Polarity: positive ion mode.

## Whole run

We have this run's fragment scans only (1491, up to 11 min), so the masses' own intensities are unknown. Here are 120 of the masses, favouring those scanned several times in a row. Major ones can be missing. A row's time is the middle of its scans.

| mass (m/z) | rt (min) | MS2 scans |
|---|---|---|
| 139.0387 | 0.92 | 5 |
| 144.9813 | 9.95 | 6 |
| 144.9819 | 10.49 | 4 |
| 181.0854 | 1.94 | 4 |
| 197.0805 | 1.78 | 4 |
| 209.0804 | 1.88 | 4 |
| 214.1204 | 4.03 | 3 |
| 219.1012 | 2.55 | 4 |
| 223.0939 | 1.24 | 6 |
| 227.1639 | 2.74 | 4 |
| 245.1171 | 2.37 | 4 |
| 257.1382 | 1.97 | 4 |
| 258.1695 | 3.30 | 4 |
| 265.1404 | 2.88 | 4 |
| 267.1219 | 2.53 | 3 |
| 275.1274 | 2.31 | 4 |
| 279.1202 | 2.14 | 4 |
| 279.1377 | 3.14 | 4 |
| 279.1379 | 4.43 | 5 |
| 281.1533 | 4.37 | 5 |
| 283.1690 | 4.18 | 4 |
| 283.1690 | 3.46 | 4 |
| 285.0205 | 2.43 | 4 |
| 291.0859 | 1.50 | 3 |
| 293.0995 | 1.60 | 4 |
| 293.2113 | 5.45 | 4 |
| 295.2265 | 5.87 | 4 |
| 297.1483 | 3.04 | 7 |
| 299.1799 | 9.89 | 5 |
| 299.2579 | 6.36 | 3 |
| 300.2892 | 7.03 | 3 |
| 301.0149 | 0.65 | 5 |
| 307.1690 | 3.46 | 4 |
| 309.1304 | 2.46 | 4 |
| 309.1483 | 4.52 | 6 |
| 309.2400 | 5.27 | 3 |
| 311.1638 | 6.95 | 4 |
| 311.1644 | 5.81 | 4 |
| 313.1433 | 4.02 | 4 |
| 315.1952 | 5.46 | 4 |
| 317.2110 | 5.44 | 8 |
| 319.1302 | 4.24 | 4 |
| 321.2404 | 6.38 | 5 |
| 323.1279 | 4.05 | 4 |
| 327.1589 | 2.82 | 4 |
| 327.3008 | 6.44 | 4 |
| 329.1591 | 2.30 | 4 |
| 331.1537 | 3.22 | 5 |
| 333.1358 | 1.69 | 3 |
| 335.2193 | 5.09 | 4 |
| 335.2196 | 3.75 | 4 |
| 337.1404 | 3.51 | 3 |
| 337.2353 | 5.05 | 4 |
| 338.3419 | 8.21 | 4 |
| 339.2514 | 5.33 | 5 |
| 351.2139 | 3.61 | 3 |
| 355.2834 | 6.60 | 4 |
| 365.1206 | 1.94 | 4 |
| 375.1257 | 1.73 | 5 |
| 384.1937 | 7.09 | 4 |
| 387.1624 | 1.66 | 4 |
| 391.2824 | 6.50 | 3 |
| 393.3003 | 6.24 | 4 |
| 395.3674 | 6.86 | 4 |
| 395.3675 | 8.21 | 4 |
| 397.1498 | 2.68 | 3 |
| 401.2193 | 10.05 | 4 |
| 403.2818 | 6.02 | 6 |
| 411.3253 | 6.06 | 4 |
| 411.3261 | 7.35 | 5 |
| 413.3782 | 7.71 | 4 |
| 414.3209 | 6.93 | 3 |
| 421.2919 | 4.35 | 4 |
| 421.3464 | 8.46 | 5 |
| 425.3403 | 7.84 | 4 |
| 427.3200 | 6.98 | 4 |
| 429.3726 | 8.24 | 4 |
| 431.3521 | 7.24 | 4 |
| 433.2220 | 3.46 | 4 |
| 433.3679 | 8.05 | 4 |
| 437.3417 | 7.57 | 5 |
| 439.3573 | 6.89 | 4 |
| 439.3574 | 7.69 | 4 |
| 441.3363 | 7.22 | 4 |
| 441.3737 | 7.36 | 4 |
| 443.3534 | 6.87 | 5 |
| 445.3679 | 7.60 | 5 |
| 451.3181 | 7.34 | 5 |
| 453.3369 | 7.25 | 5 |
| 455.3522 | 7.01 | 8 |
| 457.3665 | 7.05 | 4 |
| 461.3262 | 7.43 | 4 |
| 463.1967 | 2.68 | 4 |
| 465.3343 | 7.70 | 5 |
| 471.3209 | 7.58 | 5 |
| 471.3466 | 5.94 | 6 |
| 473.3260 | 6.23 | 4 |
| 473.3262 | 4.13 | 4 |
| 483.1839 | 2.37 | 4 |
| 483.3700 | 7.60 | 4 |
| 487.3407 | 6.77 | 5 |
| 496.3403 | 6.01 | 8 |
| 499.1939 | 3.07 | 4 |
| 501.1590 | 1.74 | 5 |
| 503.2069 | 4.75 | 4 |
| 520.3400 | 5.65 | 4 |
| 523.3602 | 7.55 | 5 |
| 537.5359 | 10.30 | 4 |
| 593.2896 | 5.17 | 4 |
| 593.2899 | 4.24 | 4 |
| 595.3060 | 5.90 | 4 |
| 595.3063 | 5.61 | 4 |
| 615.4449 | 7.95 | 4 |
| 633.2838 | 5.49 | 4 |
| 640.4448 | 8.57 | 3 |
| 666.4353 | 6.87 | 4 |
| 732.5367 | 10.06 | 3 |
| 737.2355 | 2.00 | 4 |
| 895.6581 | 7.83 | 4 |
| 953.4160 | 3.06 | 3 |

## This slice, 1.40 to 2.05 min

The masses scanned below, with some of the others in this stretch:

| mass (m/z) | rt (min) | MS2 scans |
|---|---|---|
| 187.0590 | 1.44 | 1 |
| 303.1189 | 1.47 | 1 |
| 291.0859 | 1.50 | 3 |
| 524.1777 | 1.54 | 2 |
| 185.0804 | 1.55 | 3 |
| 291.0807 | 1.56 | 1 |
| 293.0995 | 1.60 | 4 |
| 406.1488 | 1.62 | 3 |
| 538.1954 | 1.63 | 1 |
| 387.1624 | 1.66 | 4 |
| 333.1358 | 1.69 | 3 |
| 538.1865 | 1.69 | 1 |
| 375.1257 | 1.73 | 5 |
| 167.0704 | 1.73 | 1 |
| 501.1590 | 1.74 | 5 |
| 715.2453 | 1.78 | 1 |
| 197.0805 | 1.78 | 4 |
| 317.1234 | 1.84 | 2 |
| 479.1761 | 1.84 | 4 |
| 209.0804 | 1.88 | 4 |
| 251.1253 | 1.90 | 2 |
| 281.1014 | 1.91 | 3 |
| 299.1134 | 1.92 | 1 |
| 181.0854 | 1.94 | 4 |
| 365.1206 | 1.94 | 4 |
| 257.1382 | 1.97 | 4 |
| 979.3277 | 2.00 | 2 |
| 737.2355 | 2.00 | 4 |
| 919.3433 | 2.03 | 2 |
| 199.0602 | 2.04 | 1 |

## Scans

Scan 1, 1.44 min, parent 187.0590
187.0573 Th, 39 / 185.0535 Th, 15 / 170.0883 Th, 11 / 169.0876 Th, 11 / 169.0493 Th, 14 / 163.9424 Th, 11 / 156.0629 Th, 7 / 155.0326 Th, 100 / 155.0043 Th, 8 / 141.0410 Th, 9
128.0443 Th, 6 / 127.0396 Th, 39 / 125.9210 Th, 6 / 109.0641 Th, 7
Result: C8H11O5+; most likely C8H10O5 as [M+H]+. No structure assigned. A better scan would help confirm this.
Fragment ions:
  109.0641: C7H9O+ (loss of CH2O4)
  127.0396: C6H7O3+ (loss of C2H4O2)
  155.0326: C7H7O4+ (loss of CH4O)
  169.0493: C8H9O4+ (loss of H2O)
Structure candidates for C8H10O5 [M+H]+, most likely first:
  methyl 2-(3-methoxy-5-oxo-2H-furan-2-yl)acetate, COC(=O)CC1OC(=O)C=C1OC: 0.12
  methyl 4-methoxy-2-methyl-5-oxo-2H-furan-3-carboxylate, COC(=O)C1=C(OC)C(=O)OC1C: 0.03
  not listed: 0.85

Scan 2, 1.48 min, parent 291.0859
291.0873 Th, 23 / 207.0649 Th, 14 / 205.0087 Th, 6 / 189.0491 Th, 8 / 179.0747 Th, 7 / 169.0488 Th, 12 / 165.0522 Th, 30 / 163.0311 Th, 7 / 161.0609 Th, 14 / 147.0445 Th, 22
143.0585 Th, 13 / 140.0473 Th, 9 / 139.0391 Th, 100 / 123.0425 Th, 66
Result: [M+H]+ of C15H14O6; best candidate, uncertain: epicatechin, Oc1cc(O)c2c(c1)OC(c1ccc(O)c(O)c1)C(O)C2. A better scan would help confirm this.
Fragment ions:
  139.0391: C7H7O3+ (loss of C8H8O3)
  147.0445: C9H7O2+ (loss of C6H8O4)
  169.0488: C8H9O4+ (loss of C7H6O2)
  207.0649: C11H11O4+ (loss of C4H4O2)
  291.0873: C15H15O6+ precursor
Structure candidates for C15H14O6 [M+H]+, most likely first:
  epicatechin, Oc1cc(O)c2c(c1)OC(c1ccc(O)c(O)c1)C(O)C2: 0.54
  2-(2,3-dihydroxyphenyl)-3,4-dihydro-2H-chromene-3,5,7-triol, Oc1cc(O)c2c(c1)OC(c1cccc(O)c1O)C(O)C2: 0.05
  not listed: 0.41

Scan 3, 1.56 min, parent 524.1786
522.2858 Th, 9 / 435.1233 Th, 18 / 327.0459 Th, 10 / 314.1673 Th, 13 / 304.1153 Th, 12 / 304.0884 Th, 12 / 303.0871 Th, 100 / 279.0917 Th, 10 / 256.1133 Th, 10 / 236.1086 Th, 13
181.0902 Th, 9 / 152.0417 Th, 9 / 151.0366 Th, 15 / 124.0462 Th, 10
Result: Ion formula probably C24H30NO12+. A better scan would help confirm this.
Fragment ions:
  303.0871: C16H15O6+
  304.1153: C13H20O8+•
  314.1673: C23H22O+•

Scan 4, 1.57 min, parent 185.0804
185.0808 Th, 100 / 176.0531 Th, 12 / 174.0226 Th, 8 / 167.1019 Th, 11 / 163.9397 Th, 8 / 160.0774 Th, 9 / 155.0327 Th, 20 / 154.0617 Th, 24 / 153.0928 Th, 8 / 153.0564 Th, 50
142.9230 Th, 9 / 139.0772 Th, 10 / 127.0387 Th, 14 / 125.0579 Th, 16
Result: Composition C9H13O4+; not identified further.

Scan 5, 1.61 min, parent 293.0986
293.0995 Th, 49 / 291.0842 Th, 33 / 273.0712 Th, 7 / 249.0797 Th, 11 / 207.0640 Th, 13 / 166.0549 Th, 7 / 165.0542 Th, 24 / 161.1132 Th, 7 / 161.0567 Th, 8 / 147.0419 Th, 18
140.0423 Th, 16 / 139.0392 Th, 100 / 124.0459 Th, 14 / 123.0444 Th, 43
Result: Low-mass fragments fit 139.0392 C7H7O3+, 123.0444 C7H7O2+.

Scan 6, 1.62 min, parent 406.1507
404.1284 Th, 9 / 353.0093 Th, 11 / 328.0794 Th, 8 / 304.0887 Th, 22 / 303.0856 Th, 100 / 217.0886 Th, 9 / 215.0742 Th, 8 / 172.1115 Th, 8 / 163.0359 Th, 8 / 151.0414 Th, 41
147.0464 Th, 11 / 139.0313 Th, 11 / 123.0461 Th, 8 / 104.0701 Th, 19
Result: C20H24NO8+; most likely C20H23NO8 as [M+H]+. No structure assigned. A better scan would help confirm this.
Fragment ions:
  104.0701: C4H10NO2+
  172.1115: C12H14N+
  303.0856: C16H15O6+ (loss of C4H9NO2)
  328.0794: C17H14NO6+
Structure candidates for C20H23NO8 [M+H]+, most likely first:
  O=C(O)CCCNCc1c(O)cc(O)c2c1OC(c1ccc(O)c(O)c1)C(O)C2 (in silico): 0.16
  not listed: 0.84

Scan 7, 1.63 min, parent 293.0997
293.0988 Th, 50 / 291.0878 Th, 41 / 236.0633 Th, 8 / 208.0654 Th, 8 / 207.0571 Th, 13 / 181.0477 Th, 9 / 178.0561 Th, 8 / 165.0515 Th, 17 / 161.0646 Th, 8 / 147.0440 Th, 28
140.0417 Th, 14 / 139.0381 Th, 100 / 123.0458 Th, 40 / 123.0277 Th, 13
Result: Ion formula probably C13H18NaO6+.
Fragment ions:
  123.0277: C3H7O5+ (loss of C10H11NaO)
  139.0381: C7H7O3+ (loss of C6H11NaO3)
  147.0440: C9H7O2+
  165.0515: C7H10NaO3+ (loss of C6H8O3)
  181.0477: C7H10NaO4+ (loss of C6H8O2)
  293.0988: C13H18NaO6+ precursor

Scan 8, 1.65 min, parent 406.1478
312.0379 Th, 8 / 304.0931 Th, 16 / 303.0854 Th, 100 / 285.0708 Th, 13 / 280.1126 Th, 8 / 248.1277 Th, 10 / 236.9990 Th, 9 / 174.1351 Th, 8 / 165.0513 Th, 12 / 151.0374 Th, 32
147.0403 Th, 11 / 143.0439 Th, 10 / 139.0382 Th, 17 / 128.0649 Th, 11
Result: C20H24NO8+; most likely C20H23NO8 as [M+H]+. No structure assigned. A better scan would help confirm this.
Fragment ions:
  139.0382: C7H7O3+
  248.1277: C14H18NO3+ (loss of C6H6O5)
  303.0854: C16H15O6+ (loss of C4H9NO2)
  304.0931: C16H16O6+•
Structure candidates for C20H23NO8 [M+H]+, most likely first:
  O=C(O)CCCNCc1c(O)cc(O)c2c1OC(c1ccc(O)c(O)c1)C(O)C2 (in silico): 0.14
  not listed: 0.86

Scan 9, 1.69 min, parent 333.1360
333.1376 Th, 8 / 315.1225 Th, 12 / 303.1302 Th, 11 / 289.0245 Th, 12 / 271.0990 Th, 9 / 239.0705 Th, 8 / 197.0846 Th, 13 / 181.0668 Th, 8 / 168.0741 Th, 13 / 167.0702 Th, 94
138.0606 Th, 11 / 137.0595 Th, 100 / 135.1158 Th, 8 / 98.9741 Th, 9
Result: Ion formula probably C18H22ClN2O2+.
Fragment ions:
  98.9741: C3ClN2+
  135.1158: C10H15+ (loss of C8H7ClN2O2)
  137.0595: C8H9O2+ (loss of C10H13ClN2)
  197.0846: C10H14ClN2+ (loss of C8H8O2)
  271.0990: C16H16ClN2+ (loss of C2H6O2)
  333.1376: C18H22ClN2O2+ precursor

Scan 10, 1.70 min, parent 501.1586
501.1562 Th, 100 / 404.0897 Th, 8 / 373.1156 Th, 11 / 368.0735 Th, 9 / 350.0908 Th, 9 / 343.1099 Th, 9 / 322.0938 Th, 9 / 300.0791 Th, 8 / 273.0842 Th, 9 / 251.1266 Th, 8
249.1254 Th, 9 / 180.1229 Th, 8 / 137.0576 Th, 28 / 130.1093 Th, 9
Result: Ion formula probably C20H30NaO13+. A better scan would help confirm this.

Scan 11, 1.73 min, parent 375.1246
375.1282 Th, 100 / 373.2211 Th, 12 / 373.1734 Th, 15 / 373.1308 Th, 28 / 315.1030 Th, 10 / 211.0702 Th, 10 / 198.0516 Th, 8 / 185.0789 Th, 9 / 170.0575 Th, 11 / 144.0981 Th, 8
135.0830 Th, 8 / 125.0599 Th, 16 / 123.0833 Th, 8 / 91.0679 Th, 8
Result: Neutral losses: C2H4O2 to 315.1030. Low-mass fragments fit 125.0599 C7H9O2+.

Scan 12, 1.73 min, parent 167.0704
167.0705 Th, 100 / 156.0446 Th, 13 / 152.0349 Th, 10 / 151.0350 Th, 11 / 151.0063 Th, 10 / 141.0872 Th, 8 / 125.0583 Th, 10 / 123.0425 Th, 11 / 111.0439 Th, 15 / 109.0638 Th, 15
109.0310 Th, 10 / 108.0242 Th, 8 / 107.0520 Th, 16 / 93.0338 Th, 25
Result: C9H11O3+; most likely C9H10O3 as [M+H]+. No structure assigned.

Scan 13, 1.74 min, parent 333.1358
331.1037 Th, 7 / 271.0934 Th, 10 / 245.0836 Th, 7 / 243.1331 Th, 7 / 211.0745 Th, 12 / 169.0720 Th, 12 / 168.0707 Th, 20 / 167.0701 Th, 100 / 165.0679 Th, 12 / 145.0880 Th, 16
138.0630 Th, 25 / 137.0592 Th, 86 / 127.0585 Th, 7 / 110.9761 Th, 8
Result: The ion at 167.0701 would be the monomer if this is a proton-bound dimer.

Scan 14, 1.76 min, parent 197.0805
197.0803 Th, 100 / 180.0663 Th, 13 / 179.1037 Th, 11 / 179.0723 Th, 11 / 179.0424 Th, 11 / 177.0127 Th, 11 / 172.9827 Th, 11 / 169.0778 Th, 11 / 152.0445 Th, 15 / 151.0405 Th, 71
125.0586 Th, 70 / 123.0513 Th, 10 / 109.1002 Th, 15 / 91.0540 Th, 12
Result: C10H13O4+; most likely C10H12O4 as [M+H]+. No structure assigned.

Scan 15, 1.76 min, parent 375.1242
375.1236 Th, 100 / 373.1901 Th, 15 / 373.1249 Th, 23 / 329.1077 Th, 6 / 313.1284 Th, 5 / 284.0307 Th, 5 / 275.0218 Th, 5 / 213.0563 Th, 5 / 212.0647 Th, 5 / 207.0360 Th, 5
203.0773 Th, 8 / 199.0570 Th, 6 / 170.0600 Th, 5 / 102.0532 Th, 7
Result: Not annotated.

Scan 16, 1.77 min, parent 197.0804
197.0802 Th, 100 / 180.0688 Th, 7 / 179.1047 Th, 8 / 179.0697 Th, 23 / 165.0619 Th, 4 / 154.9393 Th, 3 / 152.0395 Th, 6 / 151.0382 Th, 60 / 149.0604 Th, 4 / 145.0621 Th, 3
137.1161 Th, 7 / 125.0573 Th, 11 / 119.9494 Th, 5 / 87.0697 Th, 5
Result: C10H13O4+; most likely C10H12O4 as [M+H]+. No structure assigned. A better scan would help confirm this.
Fragment ions:
  149.0604: C9H9O2+ (loss of CH4O2)
  151.0382: C8H7O3+ (loss of C2H6O)
  179.0697: C10H11O3+ (loss of H2O)
  197.0802: C10H13O4+ precursor
Structure candidates for C10H12O4 [M+H]+, most likely first:
  beta-Hydroxypropiovanillone, COc1cc(C(=O)CCO)ccc1O: 0.11
  not listed: 0.89

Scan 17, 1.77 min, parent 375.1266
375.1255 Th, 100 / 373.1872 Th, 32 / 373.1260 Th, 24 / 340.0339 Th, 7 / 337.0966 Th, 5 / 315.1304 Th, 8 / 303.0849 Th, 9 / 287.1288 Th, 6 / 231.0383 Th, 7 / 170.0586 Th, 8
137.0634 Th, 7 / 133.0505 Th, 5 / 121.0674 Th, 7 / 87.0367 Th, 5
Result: Low-mass fragments fit 133.0505 C6H5N4+.

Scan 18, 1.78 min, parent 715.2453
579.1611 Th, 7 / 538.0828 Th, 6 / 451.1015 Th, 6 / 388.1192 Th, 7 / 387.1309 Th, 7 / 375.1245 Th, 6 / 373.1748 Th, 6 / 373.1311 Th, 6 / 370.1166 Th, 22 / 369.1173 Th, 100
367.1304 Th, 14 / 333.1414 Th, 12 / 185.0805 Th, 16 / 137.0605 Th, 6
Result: Ion formula probably C32H43O18+. A better scan would help confirm this.
Fragment ions:
  185.0805: C9H13O4+
  369.1173: C17H21O9+

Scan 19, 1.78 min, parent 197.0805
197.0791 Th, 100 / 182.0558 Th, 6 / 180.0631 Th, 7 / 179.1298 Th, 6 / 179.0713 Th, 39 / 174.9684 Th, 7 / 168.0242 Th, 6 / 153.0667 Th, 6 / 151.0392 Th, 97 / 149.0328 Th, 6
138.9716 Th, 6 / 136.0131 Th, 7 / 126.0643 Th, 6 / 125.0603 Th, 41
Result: C10H13O4+; most likely C10H12O4 as [M+H]+. No structure assigned. Likely class: Organooxygen compounds. A better scan would help confirm this.
Fragment ions:
  125.0603: C7H9O2+ (loss of C3H4O2)
  151.0392: C8H7O3+ (loss of C2H6O)
  197.0791: C10H13O4+ precursor
Structure candidates for C10H12O4 [M+H]+, most likely first:
  beta-Hydroxypropiovanillone, COc1cc(C(=O)CCO)ccc1O: 0.11
  not listed: 0.89

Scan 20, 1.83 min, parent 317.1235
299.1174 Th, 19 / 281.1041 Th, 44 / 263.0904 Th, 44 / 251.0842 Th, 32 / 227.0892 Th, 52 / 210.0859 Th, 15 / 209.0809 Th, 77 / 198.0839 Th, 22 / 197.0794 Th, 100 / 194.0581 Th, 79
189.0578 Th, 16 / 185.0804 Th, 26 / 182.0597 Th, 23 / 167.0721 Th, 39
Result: Composition C14H21O8+; not identified further. A better scan would help confirm this.

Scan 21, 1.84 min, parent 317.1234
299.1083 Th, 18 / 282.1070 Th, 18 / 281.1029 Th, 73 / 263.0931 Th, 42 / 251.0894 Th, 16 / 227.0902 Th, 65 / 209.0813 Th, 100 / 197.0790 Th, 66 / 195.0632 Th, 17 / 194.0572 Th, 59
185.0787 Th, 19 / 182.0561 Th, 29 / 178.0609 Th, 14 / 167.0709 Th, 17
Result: Composition C14H21O8+; not identified further. A better scan would help confirm this.

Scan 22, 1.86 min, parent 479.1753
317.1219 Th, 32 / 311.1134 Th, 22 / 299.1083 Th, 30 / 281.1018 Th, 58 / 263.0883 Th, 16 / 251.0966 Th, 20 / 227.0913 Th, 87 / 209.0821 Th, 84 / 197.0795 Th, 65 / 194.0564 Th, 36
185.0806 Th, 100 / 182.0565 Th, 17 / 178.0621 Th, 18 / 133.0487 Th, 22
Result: [M+H]+ of C20H30O13; probably Kelampayoside A, COc1cc(OC2OC(COC3OCC(O)(CO)C3O)C(O)C(O)C2O)cc(OC)c1OC or a near isomer. Likely class: Organooxygen compounds.
Fragment ions:
  133.0487: C5H9O4+
  178.0621: C10H10O3+•
  182.0565: C9H10O4+•
  185.0806: C9H13O4+
  194.0564: C10H10O4+•
  227.0913: C11H15O5+
  281.1018: C14H17O6+ (loss of C6H14O7)
  311.1134: C15H19O7+ (loss of C5H12O6)
  317.1219: C14H21O8+ (loss of C6H10O5)
Structure candidates for C20H30O13 [M+H]+, most likely first:
  Kelampayoside A, COc1cc(OC2OC(COC3OCC(O)(CO)C3O)C(O)C(O)C2O)cc(OC)c1OC: 0.24
  COc1cc(OC2OC(COC3OCC(O)C(O)C3O)C(O)C(O)C2O)cc(OC)c1OC: 0.03
  not listed: 0.73

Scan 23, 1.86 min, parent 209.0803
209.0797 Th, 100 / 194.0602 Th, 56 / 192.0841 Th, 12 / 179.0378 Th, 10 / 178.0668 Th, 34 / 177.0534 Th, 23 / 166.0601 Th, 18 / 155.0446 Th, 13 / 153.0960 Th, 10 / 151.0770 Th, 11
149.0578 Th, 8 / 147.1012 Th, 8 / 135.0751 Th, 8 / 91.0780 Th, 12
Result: Ion formula probably C11H13O4+. A better scan would help confirm this. Some main peaks are unassigned, so the spectrum may be mixed.

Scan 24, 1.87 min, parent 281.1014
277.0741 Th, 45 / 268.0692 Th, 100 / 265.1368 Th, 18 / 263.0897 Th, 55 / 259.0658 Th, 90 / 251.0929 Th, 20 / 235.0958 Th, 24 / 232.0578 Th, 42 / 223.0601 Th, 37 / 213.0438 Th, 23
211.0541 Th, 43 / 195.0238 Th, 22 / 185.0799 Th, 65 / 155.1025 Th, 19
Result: Composition C14H17O6+; not identified further. A better scan would help confirm this. Some main peaks are unassigned, so the spectrum may be mixed.

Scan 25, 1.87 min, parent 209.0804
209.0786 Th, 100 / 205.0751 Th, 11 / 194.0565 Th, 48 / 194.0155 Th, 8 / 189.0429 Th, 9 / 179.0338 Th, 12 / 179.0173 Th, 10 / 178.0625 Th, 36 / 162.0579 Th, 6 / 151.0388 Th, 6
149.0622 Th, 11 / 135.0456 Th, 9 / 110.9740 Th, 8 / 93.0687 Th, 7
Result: Ranked ion formulas (unconfirmed): C11H13O4+, score 0.51. Under C11H13O4+: fragment formulas: 179.0338 C9H7O4+, 151.0388 C8H7O3+, 93.0687 C7H9+.

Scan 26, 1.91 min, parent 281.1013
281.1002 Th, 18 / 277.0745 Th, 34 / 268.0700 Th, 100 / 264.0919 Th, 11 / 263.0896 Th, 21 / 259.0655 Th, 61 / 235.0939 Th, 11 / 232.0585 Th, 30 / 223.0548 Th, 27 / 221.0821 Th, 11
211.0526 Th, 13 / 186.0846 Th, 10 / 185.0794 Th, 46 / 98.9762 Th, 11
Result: Composition C14H17O6+; not identified further. A better scan would help confirm this. Some main peaks are unassigned, so the spectrum may be mixed.

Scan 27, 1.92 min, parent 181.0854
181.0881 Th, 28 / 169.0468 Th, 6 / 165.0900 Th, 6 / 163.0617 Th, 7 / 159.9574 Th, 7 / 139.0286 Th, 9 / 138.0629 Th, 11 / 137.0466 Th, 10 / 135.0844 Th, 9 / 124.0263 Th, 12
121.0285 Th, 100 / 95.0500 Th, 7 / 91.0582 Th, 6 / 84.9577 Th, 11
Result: C10H13O3+; most likely C10H12O3 as [M+H]+. No structure assigned.
Fragment ions:
  95.0500: C6H7O+ (loss of C4H6O2)
  121.0285: C7H5O2+ (loss of C3H8O)

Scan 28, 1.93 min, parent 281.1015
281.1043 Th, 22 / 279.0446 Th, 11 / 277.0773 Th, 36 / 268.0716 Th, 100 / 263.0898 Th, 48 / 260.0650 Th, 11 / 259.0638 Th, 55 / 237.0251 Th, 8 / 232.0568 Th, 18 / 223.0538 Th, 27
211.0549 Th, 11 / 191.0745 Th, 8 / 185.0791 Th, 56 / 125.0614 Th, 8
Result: Composition C14H17O6+; not identified further. A better scan would help confirm this. Some main peaks are unassigned, so the spectrum may be mixed.

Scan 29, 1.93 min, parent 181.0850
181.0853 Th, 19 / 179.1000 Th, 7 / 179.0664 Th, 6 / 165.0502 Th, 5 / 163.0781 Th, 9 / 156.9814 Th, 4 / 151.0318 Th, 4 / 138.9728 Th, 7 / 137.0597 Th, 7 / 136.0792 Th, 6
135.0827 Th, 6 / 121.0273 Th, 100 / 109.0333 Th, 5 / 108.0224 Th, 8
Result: C10H13O3+; most likely C10H12O3 as [M+H]+. No structure assigned. A better scan would help confirm this.
Fragment ions:
  121.0273: C7H5O2+ (loss of C3H8O)
  137.0597: C8H9O2+ (loss of C2H4O)
  181.0853: C10H13O3+ precursor

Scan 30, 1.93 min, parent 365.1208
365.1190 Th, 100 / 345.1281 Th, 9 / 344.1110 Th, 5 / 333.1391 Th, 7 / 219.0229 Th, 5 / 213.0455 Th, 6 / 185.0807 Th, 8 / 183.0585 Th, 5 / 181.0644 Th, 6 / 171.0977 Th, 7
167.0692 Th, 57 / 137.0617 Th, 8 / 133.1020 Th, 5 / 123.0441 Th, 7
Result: Ion formula probably C16H22NaO8+.
Fragment ions:
  123.0441: C7H7O2+
  167.0692: C9H11O3+ (loss of C7H11NaO5)
  181.0644: C13H9O+
  185.0807: C9H13O4+ (loss of C7H9NaO4)

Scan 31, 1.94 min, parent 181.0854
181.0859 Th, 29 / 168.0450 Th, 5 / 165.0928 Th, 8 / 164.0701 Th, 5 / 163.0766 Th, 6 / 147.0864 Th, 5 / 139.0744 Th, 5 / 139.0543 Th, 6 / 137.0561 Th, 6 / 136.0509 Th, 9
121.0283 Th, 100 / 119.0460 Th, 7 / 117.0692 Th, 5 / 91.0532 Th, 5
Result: C10H13O3+; most likely C10H12O3 as [M+H]+. No structure assigned.
Fragment ions:
  91.0532: C7H7+ (loss of C3H6O3)
  117.0692: C9H9+ (loss of CH2O2 + H2O)
  121.0283: C7H5O2+ (loss of C3H8O)
  139.0744: C8H11O2+ (loss of C2H2O)
  181.0859: C10H13O3+ precursor

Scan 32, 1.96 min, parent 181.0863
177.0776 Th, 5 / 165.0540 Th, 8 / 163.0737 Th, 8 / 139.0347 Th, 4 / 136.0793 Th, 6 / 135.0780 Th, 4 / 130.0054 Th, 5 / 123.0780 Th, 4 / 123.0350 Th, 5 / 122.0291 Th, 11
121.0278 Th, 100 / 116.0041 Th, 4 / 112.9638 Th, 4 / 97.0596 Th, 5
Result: C10H13O3+; most likely C10H12O3 as [M+H]+. No structure assigned.
Fragment ions:
  121.0278: C7H5O2+ (loss of C3H8O)
  165.0540: C9H9O3+ (loss of CH4)

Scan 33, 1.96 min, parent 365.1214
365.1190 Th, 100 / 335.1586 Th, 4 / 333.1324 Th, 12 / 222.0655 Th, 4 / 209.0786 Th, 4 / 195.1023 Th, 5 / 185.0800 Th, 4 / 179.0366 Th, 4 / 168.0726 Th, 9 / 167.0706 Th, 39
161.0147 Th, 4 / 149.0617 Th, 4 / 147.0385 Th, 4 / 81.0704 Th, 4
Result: Low-mass fragments fit 167.0706 C9H11O3+, 81.0704 C6H9+.

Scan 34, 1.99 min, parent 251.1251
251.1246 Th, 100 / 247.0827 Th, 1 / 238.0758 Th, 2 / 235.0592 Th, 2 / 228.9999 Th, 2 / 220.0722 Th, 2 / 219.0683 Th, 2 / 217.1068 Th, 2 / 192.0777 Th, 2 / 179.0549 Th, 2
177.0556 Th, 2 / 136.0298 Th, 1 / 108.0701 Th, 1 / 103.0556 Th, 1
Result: Composition C12H20NaO4+; not identified further. This ion alone may not settle the call.

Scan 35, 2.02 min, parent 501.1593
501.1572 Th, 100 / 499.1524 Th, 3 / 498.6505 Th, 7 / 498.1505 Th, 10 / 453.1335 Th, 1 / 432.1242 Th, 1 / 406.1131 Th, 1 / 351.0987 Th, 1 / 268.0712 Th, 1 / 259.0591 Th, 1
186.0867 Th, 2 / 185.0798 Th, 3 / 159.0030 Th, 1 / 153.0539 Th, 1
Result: Ion formula probably C20H30NaO13+.

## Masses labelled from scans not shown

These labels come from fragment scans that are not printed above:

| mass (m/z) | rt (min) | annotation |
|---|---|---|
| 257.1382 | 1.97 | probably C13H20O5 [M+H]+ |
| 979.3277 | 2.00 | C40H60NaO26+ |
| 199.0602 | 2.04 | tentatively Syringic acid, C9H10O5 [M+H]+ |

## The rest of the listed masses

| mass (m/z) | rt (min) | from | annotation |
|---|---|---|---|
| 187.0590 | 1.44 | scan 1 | probably C8H10O5 [M+H]+ |
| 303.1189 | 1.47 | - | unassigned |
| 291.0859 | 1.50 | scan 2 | tentatively epicatechin, C15H14O6 [M+H]+ |
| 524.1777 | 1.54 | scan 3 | tentatively C24H30NO12+ |
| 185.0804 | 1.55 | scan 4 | probably C9H13O4+ |
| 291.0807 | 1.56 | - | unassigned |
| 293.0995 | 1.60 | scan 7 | tentatively C13H18NaO6+ |
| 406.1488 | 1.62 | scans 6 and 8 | probably C20H23NO8 [M+H]+ |
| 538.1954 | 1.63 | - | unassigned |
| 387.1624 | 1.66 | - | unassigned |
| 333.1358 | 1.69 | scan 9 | tentatively C18H22ClN2O2+ |
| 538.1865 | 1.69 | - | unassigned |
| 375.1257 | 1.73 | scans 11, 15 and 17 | unassigned |
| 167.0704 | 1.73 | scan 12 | probably C9H10O3 [M+H]+ |
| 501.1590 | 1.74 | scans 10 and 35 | tentatively C20H30NaO13+ |
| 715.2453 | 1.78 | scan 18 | tentatively C32H43O18+ |
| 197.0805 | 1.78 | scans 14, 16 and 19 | probably C10H12O4 [M+H]+ |
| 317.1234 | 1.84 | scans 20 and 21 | probably C14H21O8+ |
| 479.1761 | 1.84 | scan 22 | likely Kelampayoside A or an isomer, C20H30O13 [M+H]+ |
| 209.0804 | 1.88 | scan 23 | tentatively C11H13O4+ (the spectrum may be mixed) |
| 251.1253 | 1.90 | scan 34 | probably C12H20NaO4+ |
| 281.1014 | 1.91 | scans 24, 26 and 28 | probably C14H17O6+ (the spectrum may be mixed) |
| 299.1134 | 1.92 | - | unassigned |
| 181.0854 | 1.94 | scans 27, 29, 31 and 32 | probably C10H12O3 [M+H]+ |
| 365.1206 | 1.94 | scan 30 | tentatively C16H22NaO8+ |
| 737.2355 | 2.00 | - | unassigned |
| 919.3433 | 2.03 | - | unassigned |